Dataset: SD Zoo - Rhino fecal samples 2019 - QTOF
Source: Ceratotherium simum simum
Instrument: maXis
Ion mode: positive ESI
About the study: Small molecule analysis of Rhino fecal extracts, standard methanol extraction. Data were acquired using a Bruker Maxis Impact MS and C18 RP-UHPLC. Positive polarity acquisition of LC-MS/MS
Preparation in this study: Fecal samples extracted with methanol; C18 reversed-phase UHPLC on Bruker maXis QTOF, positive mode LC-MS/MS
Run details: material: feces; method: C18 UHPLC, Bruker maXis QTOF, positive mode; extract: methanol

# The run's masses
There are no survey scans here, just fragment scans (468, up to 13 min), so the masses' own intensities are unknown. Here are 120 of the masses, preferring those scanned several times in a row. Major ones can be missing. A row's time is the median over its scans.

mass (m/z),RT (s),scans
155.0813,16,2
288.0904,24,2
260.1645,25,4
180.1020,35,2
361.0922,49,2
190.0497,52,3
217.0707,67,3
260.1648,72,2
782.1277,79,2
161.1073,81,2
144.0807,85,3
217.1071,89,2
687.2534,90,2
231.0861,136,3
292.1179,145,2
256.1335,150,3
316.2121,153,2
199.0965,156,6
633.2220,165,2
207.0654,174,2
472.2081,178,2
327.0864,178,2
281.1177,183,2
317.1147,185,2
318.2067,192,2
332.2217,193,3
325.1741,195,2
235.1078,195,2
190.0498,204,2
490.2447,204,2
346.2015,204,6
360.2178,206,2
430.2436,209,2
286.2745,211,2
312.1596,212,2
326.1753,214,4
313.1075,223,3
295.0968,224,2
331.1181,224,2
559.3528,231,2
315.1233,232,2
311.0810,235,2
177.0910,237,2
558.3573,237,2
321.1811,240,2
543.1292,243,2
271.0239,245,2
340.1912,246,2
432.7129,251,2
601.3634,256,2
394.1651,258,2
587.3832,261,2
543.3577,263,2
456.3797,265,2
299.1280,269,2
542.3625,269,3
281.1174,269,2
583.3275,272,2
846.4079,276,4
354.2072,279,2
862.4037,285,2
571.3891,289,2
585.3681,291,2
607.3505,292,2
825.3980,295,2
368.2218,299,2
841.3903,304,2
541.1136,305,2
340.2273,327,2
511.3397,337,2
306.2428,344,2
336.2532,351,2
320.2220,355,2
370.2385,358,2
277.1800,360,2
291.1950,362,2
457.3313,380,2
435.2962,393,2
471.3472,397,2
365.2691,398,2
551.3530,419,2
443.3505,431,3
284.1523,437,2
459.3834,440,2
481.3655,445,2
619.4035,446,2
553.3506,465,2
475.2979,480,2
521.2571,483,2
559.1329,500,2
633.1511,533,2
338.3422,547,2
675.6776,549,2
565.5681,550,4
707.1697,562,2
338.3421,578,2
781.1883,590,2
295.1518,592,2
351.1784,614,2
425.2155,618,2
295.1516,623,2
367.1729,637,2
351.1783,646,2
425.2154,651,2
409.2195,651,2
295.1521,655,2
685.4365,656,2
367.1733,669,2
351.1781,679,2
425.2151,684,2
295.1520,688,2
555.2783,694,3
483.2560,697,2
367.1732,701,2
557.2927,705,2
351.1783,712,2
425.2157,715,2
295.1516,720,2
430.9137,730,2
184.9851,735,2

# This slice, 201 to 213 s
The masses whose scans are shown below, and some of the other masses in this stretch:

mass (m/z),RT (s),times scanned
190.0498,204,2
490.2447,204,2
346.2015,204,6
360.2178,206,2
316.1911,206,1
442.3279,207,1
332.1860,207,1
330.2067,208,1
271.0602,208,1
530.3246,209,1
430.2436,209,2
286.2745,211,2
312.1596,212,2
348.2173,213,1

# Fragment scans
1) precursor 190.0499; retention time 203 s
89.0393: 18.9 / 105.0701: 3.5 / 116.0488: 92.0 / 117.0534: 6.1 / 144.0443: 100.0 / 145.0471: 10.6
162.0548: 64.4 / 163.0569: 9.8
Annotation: C10H7NO3, seen as [M+H]+. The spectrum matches Kynurenic acid, O=C(O)c1cc(O)c2ccccc2n1 (MSI level 2).
Peaks:
162.0548 = C9H8NO2+ loss of CO
144.0443 = C9H6NO+ loss of CH2O2
116.0488 = C8H6N+ loss of C2H2O3
89.0393 = C7H5+

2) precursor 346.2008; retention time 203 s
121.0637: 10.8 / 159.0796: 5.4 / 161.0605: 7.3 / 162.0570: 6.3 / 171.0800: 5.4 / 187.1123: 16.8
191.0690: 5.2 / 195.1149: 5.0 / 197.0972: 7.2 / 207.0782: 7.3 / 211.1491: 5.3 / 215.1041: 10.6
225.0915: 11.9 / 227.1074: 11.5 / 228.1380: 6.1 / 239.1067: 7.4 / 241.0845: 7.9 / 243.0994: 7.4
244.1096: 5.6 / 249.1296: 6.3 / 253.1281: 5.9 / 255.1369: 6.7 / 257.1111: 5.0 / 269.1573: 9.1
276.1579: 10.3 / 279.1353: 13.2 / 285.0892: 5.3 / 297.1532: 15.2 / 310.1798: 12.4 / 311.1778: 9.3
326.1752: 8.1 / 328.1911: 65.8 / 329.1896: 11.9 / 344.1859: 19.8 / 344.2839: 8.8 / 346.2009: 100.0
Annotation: Tentative composition C20H28NO4+.

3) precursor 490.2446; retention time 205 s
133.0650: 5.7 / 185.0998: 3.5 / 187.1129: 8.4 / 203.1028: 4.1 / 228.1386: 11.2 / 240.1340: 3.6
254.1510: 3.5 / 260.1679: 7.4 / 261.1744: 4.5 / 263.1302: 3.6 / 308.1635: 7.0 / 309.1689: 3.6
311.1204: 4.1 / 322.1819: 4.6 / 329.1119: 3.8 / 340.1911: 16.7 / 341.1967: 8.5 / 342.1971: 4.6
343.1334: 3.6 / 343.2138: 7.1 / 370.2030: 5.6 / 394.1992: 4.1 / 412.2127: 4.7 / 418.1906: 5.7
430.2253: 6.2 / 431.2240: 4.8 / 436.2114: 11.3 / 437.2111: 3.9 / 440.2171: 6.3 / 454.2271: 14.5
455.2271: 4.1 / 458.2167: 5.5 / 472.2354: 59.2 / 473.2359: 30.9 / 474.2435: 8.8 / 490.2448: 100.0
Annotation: Precursor loses H2O to 472.2354, 3 H2O to 436.2114.

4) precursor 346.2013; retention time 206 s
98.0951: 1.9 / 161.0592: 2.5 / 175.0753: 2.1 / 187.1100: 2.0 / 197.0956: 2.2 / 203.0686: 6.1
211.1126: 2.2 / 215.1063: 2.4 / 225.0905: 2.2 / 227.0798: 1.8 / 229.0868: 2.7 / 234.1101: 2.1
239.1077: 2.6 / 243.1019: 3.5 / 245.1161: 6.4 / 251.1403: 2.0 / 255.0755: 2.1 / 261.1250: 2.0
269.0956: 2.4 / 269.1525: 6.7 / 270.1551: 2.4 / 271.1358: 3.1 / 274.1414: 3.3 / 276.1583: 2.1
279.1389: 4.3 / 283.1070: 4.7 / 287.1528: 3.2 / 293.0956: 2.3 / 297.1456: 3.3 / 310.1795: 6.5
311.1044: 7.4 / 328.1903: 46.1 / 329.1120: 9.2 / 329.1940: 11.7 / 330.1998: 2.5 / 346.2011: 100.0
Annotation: Ion formula C20H28NO4+; adduct and structure open.
Peaks:
346.2011 = C20H28NO4+ (precursor)
328.1903 = C20H26NO3+ loss of H2O
310.1795 = C20H24NO2+ loss of 2 H2O
279.1389 = C19H19O2+
276.1583 = C16H22NO3+ loss of C4H6O
269.1525 = C18H21O2+ loss of C2H7NO2
245.1161 = C15H17O3+
243.1019 = C15H15O3+
229.0868 = C14H13O3+
215.1063 = C14H15O2+
211.1126 = C15H15O+
197.0956 = C14H13O+
175.0753 = C11H11O2+
161.0592 = C10H9O2+

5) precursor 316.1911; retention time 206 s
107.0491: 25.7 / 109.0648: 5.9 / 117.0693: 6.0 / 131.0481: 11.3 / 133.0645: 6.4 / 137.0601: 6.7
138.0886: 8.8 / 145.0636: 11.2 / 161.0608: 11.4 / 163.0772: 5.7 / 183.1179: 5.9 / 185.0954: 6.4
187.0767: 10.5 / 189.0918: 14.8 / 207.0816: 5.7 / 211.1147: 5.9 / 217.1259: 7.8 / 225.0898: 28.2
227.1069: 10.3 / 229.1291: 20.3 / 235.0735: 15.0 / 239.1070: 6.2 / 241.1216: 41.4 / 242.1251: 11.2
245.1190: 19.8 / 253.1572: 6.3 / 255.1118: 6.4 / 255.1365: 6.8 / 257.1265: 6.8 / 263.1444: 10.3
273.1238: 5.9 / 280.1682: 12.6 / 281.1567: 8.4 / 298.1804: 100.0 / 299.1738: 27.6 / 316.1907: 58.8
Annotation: Likely formula C19H25NO3 ([M+H]+, ion C19H26NO3+).
Possible structures for C19H25NO3 [M+H]+ (probability):
Mitiglinide, O=C(O)C(CC(=O)N1CC2CCCCC2C1)Cc1ccccc1: 0.36
CCOc1ccc2c3c1OC1CCC(O)C4C(C2)N(C)CCC314: 0.05
COc1ccc2c3c1OCC1CCC4(O)C(C2)N(C)CCC34C1: 0.03
other: 0.56
Peaks:
316.1907 = C19H26NO3+ (precursor)
298.1804 = C19H24NO2+ loss of H2O
280.1682 = C19H22NO+ loss of 2 H2O
263.1444 = C19H19O+ loss of 2 H2O + NH3
241.1216 = C16H17O2+ loss of C3H9NO
239.1070 = C16H15O2+
227.1069 = C15H15O2+ loss of C4H11NO
189.0918 = C12H13O2+
185.0954 = C13H13O+
137.0601 = C8H9O2+
133.0645 = C9H9O+
117.0693 = C9H9+
109.0648 = C7H9O+
107.0491 = C7H7O+

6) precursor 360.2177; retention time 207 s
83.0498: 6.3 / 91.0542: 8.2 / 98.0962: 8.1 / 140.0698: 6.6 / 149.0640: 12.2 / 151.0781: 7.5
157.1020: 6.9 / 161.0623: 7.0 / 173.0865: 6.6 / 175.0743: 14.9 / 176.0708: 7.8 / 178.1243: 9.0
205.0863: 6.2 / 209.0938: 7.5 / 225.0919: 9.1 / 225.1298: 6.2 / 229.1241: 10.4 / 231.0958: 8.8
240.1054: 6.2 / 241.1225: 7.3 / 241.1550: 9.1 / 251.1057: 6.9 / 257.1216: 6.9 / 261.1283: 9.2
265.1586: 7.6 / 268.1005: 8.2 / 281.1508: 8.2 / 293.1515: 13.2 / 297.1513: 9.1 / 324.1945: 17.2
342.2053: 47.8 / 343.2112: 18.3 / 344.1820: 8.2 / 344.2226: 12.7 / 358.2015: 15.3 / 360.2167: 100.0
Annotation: Tentative composition C21H30NO4+.

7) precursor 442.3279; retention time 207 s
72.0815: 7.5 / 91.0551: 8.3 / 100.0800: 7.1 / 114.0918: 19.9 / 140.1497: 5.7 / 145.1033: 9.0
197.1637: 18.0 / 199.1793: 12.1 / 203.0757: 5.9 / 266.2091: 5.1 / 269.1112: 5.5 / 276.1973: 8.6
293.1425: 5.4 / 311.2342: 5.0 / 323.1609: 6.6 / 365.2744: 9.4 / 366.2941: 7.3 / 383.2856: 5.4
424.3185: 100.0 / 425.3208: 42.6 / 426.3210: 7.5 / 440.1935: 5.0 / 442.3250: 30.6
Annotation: Precursor loses H2O to 424.3185. Small ions: 114.0918 C6H12NO+, 72.0815 C4H10N+.

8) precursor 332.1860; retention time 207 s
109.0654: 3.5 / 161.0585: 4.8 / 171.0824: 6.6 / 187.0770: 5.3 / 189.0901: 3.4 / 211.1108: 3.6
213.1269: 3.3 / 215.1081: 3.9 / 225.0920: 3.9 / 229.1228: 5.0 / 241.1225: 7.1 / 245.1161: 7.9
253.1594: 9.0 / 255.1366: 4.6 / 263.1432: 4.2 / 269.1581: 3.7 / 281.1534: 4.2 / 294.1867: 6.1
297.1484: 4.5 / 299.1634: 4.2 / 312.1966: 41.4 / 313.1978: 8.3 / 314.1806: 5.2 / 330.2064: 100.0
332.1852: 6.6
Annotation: Tentative composition C19H26NO4+. Much of the strong signal is not assigned to this ion.

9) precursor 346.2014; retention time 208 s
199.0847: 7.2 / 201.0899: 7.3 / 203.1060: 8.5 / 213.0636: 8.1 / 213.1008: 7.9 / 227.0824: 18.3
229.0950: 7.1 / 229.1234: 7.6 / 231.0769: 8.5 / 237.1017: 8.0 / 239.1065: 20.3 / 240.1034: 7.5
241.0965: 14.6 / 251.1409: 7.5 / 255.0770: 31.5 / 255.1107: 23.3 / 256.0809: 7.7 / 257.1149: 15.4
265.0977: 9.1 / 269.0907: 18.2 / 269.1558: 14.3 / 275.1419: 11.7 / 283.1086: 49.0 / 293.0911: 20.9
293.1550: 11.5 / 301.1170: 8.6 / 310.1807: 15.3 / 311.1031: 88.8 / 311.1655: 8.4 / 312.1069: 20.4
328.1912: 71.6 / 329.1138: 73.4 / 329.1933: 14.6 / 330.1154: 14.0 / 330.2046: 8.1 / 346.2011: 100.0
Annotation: Ion formula C20H28NO4+; adduct and structure open. This scan alone may not settle the call. Much of the strong signal is not assigned to this ion.

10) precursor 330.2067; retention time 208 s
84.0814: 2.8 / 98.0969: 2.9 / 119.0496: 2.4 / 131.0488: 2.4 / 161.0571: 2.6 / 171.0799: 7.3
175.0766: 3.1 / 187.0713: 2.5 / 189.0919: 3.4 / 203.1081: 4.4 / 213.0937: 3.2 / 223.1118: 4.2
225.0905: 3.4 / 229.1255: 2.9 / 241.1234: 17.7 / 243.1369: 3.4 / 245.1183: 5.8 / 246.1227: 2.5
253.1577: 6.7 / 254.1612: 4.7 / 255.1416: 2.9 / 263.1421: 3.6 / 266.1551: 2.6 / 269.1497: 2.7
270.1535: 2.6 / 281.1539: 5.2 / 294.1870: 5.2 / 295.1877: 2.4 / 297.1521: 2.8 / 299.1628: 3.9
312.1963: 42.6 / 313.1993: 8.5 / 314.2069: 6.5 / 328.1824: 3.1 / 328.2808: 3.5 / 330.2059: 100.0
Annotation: Ion formula C20H28NO3+; adduct and structure open.
Possible structures for C20H27NO3 [M+H]+ (probability):
Hetisine, C=C1CC23CC4C5C6(C)CC(O)CC57C(C2C(O)C1C(O)C37)N4C6: 0.14
Tanwusine, C=C1C2CC3C4N5CC6(C)CC(O)CC47C6C5CC3(C1O)C7C2O: 0.04
other: 0.82
Peaks:
330.2059 = C20H28NO3+ (precursor)
312.1963 = C20H26NO2+ loss of H2O
299.1628 = C19H23O3+ loss of CH5N
281.1539 = C19H21O2+
266.1551 = C18H20NO+
263.1421 = C19H19O+
253.1577 = C18H21O+ loss of C2H7NO2
245.1183 = C15H17O3+ loss of C5H11N
243.1369 = C16H19O2+ loss of C4H9NO
241.1234 = C16H17O2+ loss of C4H11NO
189.0919 = C12H13O2+
171.0799 = C12H11O+
131.0488 = C9H7O+
119.0496 = C8H7O+
98.0969 = C6H12N+
84.0814 = C5H10N+

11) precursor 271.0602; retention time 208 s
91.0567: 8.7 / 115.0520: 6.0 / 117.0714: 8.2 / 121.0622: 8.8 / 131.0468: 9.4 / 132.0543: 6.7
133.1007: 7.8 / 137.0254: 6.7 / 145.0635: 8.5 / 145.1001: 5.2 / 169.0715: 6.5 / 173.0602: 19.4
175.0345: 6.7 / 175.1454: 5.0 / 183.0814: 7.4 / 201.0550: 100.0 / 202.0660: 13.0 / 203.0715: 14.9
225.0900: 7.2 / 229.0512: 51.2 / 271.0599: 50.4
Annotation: Ion formula C15H11O5+; adduct and structure open.
Peaks:
271.0599 = C15H11O5+ (precursor)
201.0550 = C12H9O3+ loss of C3H2O2
183.0814 = C13H11O+ loss of C2O4
173.0602 = C11H9O2+ loss of C4H2O3

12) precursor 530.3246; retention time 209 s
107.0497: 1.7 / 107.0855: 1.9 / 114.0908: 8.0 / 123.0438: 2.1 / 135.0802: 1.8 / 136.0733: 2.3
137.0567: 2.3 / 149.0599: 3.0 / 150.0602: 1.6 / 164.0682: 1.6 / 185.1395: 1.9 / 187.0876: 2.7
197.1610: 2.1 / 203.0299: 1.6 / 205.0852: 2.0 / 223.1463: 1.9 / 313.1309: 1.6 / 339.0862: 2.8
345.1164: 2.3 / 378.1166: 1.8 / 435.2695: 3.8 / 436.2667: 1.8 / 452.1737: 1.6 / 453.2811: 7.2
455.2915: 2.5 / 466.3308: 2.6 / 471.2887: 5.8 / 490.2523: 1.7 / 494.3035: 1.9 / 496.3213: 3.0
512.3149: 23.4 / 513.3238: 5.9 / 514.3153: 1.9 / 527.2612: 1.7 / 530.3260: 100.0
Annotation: Formula candidates: C32H45NNaO4+ 0.28. Precursor loses H2O to 512.3149, C2H5NO2 to 455.2915. Small ions: 107.0855 C8H11+, 107.0497 C7H7O+.

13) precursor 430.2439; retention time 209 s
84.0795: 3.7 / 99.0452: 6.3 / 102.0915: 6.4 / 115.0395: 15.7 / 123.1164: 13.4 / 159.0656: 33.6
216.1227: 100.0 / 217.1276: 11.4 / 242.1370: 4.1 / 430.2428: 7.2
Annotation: Likely COC(=O)CCC(=O)OCCN1C(C)(C)CC(OC(=O)CCC(=O)OC)CC1(C)C (C21H35NO8, [M+H]+).
Possible structures for C21H35NO8 [M+H]+ (probability):
COC(=O)CCC(=O)OCCN1C(C)(C)CC(OC(=O)CCC(=O)OC)CC1(C)C: 0.78
other: 0.22
Peaks:
430.2428 = C21H36NO8+ (precursor)
216.1227 = C10H18NO4+
159.0656 = C7H11O4+
123.1164 = C9H15+
115.0395 = C5H7O3+
102.0915 = C5H12NO+

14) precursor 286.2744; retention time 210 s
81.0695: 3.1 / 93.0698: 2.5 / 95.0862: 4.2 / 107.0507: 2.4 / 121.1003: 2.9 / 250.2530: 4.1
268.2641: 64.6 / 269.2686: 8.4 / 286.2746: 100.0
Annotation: Tentatively 1-aminoheptadec-3-ene-1,2-diol, CCCCCCCCCCCCCC=CC(O)C(N)O or a related isomer (C17H35NO2, [M+H]+).
Peaks:
286.2746 = C17H36NO2+ (precursor)
268.2641 = C17H34NO+ loss of H2O
250.2530 = C17H32N+ loss of 2 H2O
121.1003 = C9H13+
95.0862 = C7H11+
81.0695 = C6H9+

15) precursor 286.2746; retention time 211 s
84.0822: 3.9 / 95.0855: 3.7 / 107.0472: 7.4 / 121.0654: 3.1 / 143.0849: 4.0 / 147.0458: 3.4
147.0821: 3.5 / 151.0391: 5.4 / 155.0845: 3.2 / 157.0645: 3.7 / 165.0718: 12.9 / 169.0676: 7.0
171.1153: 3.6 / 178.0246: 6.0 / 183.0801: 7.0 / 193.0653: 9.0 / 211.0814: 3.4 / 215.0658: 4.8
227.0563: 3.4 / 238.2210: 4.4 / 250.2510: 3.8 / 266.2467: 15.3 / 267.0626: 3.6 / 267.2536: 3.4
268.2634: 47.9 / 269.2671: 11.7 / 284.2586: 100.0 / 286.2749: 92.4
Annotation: Likely formula C17H35NO2 ([M+H]+, ion C17H36NO2+).

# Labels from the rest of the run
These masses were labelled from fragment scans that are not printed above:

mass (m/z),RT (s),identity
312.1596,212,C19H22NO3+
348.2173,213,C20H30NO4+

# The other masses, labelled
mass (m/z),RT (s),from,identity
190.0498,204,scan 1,"putatively Kynurenic acid, C10H7NO3 [M+H]+"
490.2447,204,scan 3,unlabelled
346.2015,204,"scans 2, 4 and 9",tentatively C20H28NO4+
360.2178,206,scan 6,tentatively C21H30NO4+
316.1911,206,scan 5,probably C19H25NO3 [M+H]+
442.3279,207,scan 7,unlabelled
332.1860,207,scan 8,tentatively C19H26NO4+ (the spectrum may be mixed)
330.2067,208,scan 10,C20H28NO3+
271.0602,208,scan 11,C15H11O5+
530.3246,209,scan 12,unlabelled
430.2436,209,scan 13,"likely COC(=O)CCC(=O)OCCN1C(C)(C)CC(OC(=O)CCC(=O)OC)CC1(C)C, C21H35NO8 [M+H]+, usually a lab contaminant"
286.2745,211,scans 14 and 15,"tentatively 1-aminoheptadec-3-ene-1,2-diol or an isomer, C17H35NO2 [M+H]+"